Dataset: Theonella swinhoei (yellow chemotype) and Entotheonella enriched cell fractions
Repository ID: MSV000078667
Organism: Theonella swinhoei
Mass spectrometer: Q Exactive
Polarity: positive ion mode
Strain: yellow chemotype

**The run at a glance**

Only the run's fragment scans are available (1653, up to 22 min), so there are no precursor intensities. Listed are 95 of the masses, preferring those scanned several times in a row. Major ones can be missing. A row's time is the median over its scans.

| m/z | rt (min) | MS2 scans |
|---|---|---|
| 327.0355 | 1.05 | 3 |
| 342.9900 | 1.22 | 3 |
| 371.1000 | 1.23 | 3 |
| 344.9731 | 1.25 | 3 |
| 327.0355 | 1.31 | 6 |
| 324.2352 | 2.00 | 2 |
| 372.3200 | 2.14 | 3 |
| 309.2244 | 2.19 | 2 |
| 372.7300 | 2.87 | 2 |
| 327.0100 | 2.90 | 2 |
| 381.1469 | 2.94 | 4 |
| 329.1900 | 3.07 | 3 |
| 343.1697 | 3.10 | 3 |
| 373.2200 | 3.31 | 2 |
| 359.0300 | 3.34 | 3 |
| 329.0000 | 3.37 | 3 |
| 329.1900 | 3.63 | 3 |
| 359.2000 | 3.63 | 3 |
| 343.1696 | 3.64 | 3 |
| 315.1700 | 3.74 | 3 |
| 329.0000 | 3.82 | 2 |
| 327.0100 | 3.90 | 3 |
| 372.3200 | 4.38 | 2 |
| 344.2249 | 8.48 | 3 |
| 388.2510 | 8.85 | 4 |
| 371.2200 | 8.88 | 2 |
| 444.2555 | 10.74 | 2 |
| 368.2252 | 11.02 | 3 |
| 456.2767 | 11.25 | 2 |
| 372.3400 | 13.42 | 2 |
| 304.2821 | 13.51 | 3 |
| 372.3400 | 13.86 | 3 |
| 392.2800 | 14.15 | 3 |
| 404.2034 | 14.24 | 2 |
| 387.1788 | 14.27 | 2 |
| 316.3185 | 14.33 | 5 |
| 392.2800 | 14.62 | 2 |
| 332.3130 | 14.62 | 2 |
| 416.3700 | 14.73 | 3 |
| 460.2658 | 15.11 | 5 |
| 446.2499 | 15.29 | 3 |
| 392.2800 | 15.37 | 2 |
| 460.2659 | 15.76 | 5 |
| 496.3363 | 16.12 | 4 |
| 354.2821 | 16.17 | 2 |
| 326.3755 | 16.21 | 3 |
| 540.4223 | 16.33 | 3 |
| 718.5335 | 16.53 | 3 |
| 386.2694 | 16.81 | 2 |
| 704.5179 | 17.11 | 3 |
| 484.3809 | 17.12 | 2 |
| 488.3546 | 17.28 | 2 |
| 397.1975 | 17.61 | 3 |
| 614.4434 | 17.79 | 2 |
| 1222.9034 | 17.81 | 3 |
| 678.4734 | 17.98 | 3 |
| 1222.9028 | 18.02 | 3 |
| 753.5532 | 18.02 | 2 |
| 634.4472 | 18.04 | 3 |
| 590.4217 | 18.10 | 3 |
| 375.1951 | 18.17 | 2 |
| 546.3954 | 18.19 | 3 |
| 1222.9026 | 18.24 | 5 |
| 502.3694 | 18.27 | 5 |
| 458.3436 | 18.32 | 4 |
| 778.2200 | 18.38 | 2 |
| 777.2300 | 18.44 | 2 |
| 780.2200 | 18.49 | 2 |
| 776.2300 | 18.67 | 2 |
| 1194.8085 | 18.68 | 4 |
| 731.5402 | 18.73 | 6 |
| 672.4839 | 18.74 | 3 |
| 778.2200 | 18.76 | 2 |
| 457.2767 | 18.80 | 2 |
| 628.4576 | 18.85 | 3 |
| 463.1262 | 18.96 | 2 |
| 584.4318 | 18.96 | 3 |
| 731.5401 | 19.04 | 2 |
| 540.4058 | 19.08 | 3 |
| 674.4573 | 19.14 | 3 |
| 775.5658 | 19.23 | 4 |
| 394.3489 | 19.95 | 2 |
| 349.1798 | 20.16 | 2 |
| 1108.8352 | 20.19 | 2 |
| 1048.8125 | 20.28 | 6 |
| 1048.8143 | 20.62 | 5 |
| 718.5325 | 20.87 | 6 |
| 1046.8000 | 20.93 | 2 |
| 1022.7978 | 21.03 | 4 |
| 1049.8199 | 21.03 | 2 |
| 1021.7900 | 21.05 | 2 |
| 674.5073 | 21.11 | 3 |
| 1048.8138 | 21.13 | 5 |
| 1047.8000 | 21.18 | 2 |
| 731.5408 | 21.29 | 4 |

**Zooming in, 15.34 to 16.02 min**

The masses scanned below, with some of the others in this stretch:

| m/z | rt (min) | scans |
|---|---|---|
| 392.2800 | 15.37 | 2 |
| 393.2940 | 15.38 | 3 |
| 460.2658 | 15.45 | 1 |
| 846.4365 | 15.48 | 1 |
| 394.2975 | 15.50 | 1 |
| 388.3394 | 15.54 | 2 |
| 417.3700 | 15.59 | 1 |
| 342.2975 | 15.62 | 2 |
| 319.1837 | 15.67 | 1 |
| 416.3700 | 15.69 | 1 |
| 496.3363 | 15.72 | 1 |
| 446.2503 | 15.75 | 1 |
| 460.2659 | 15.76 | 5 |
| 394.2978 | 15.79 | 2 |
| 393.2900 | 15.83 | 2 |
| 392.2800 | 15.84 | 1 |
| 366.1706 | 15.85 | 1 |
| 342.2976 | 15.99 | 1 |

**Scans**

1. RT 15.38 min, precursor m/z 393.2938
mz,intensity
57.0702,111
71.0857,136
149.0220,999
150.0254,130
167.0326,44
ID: Ion C22H42NaO4+, likely [M+Na]+ of C22H42O4; structure open.

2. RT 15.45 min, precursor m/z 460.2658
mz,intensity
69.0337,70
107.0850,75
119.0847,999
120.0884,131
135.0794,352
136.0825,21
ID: Small ions: 135.0794 C9H11O+, 119.0847 C9H11+, 107.0850 C8H11+, 69.0337 C4H5O+. No confident formula. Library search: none.

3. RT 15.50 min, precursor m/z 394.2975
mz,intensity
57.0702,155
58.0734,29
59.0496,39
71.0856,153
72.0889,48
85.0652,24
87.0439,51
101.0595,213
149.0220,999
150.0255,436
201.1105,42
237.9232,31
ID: Ion formula C22H42NaO4+; adduct and structure open. What was isolated is the M+1 isotope of that ion.

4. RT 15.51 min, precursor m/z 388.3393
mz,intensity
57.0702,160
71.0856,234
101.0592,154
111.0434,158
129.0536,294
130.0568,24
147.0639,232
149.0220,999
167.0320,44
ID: Ion formula C22H46NO4+; adduct and structure open. A better scan would help confirm this. Confidence 0.93.
Peak assignments:
m/z 57.0702 C4H9+
m/z 71.0856 C5H11+
m/z 101.0592 C5H9O2+
m/z 111.0434 C6H7O2+
m/z 129.0536 C6H9O3+
m/z 147.0639 C6H11O4+

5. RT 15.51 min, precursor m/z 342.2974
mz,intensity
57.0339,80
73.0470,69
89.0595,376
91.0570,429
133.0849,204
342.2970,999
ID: Ion formula C20H40NO3+; adduct and structure open. A better scan would help confirm this. Confidence 0.93.
Peak assignments:
m/z 57.0339 C3H5O+
m/z 342.2970 precursor

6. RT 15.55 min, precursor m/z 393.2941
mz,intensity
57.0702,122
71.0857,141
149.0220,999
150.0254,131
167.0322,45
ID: Ion formula C22H42NaO4+; adduct and structure open.

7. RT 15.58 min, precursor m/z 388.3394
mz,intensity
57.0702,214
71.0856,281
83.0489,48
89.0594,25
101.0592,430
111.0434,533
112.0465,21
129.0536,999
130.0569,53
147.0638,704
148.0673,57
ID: Likely Di(2-ethylhexyl) adipate, CCCCC(CC)COC(=O)CCCCC(=O)OCC(CC)CCCC (C22H42O4, [M+NH4]+). Confidence 0.78.
Peak assignments:
m/z 57.0702 C4H9+ from *CCCC
m/z 71.0856 C5H11+
m/z 83.0489 C5H7O+
m/z 101.0592 C5H9O2+
m/z 111.0434 C6H7O2+
m/z 129.0536 C6H9O3+
m/z 147.0638 C6H11O4+
Structure candidates for C22H42O4 [M+NH4]+, most likely first:
Di(2-ethylhexyl) adipate, CCCCC(CC)COC(=O)CCCCC(=O)OCC(CC)CCCC: 0.78
none of these: 0.22

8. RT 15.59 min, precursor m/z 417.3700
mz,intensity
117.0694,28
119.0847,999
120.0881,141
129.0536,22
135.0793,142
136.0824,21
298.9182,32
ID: Candidate ion formulas, none certain: C28H49O2+ 0.68. If right, neutral C28H48O2, [M+H]+. If C28H49O2+: assigned ions: 135.0793 C9H11O+, 119.0847 C9H11+. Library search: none.

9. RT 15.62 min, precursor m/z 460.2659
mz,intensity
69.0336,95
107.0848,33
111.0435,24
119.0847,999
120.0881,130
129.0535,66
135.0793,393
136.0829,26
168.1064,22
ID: Small ions: 119.0847 C9H11+, 69.0336 C4H5O+. No confident formula. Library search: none.

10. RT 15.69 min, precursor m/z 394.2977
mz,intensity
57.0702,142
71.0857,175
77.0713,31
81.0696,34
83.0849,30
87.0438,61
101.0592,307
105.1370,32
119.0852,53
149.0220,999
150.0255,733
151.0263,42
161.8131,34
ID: Small ions: 119.0852 C9H11+, 101.0592 C5H9O2+, 87.0438 C4H7O2+, 71.0857 C5H11+, 57.0702 C4H9+. No confident formula. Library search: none.

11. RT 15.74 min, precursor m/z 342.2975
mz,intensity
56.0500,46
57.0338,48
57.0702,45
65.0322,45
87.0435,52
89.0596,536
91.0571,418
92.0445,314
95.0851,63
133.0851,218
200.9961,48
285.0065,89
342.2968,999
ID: Ion formula C20H40NO3+; adduct and structure open. A better scan would help confirm this.

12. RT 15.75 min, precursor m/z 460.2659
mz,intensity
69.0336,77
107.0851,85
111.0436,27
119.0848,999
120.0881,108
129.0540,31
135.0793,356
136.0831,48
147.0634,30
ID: Ion C26H38NO6+, likely [M+NH4]+ of C26H34O6; structure open. A better scan would help confirm this. Confidence 0.75.
Peak assignments:
m/z 69.0336 C4H5O+
m/z 107.0851 C8H11+
m/z 119.0848 C9H11+
m/z 135.0793 C9H11O+

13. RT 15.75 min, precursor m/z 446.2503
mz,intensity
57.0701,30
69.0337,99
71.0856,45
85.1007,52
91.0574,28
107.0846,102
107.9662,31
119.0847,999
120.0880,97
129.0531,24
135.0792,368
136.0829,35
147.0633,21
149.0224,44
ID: Ion C25H36NO6+, likely [M+NH4]+ of C25H32O6; structure open. Confidence 0.87.
Peak assignments:
m/z 69.0337 C4H5O+
m/z 71.0856 C5H11+
m/z 85.1007 C6H13+
m/z 107.0846 C8H11+
m/z 119.0847 C9H11+
m/z 135.0792 C9H11O+
m/z 149.0224 C8H5O3+
Structure candidates for C25H32O6 [M+NH4]+, most likely first:
Cc1ccc(C2OC(C(O)CO)C3OC(c4ccc(C)c(C)c4)OC(C)C3O2)cc1C: 0.13
Cc1ccc(C2OC3COC(c4ccc(C(C)C)cc4)OC3C(C(O)CO)O2)cc1C: 0.09
Cc1ccc(C2OCC3OC(c4ccc(C(C)C)cc4)OC(C(O)CO)C3O2)cc1C: 0.05
none of these: 0.73

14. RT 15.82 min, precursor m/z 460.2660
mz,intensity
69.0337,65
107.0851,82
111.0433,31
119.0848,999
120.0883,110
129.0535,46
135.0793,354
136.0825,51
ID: Ion C26H38NO6+, likely [M+NH4]+ of C26H34O6; structure open. A better scan would help confirm this. Confidence 0.75.
Peak assignments:
m/z 69.0337 C4H5O+
m/z 107.0851 C8H11+
m/z 119.0848 C9H11+
m/z 129.0535 C6H9O3+
m/z 135.0793 C9H11O+

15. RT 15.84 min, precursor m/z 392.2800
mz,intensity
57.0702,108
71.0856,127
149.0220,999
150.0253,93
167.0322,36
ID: Candidate ion formulas, none certain: C20H42NO4S+ 0.85. If right, neutral C20H41NO4S, [M+H]+. If C20H42NO4S+: fragments: 71.0856 C5H11+, 57.0702 C4H9+. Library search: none.

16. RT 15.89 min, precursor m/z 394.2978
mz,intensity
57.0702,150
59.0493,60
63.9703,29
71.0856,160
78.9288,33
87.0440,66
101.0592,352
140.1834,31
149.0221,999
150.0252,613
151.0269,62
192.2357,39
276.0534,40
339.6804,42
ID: Small ions: 101.0592 C5H9O2+, 87.0440 C4H7O2+, 71.0856 C5H11+, 59.0493 C3H7O+, 57.0702 C4H9+. No confident formula. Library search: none.

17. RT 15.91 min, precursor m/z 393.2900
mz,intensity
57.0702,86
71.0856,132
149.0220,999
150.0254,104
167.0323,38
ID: Small ions: 71.0856 C5H11+, 57.0702 C4H9+. No confident formula. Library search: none.

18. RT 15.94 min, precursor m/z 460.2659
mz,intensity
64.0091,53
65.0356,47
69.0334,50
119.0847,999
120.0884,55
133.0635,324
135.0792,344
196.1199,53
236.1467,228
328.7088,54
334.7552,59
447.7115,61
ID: Ion formula probably C26H38NO6+. Confidence 0.90.
Peak assignments:
m/z 69.0334 C4H5O+
m/z 119.0847 C9H11+
m/z 133.0635 C9H9O+
m/z 135.0792 C9H11O+
m/z 236.1467 C10H22NO5+

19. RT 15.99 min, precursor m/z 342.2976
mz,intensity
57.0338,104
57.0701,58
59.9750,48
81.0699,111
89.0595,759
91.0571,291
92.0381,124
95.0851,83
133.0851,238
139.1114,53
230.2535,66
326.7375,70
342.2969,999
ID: Ion formula C20H40NO3+; adduct and structure open. Confidence 0.95.
Peak assignments:
m/z 57.0338 C3H5O+
m/z 57.0701 C4H9+
m/z 81.0699 C6H9+
m/z 95.0851 C7H11+
m/z 139.1114 C9H15O+
m/z 342.2969 precursor

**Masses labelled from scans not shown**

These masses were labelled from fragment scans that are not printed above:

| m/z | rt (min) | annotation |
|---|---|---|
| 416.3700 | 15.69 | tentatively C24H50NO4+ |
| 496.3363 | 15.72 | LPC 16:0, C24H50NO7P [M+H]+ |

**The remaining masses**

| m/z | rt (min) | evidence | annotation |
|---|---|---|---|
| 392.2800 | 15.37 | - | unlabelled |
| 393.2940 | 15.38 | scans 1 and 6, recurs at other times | probably C22H42O4 [M+Na]+ (perhaps background, or a peak's tail) |
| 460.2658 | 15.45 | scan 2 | unlabelled |
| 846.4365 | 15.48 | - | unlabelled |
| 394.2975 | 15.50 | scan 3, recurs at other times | perhaps an isotope peak of C22H42NaO4+ (perhaps background, or a peak's tail) |
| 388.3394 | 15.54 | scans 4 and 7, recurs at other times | likely Di(2-ethylhexyl) adipate, C22H42O4 [M+NH4]+, usually a lab contaminant (perhaps background, or a peak's tail) |
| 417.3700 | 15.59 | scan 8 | unlabelled |
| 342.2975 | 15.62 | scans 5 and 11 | probably C20H40NO3+ |
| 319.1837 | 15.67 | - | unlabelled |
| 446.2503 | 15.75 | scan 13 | probably C25H32O6 [M+NH4]+ |
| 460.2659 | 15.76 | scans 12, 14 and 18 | probably C26H34O6 [M+NH4]+ |
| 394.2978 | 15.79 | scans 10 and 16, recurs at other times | unlabelled (perhaps background, or a peak's tail) |
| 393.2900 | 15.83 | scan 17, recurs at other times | unlabelled (perhaps background, or a peak's tail) |
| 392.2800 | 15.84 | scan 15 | unlabelled |
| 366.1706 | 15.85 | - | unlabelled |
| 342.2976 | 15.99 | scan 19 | C20H40NO3+ |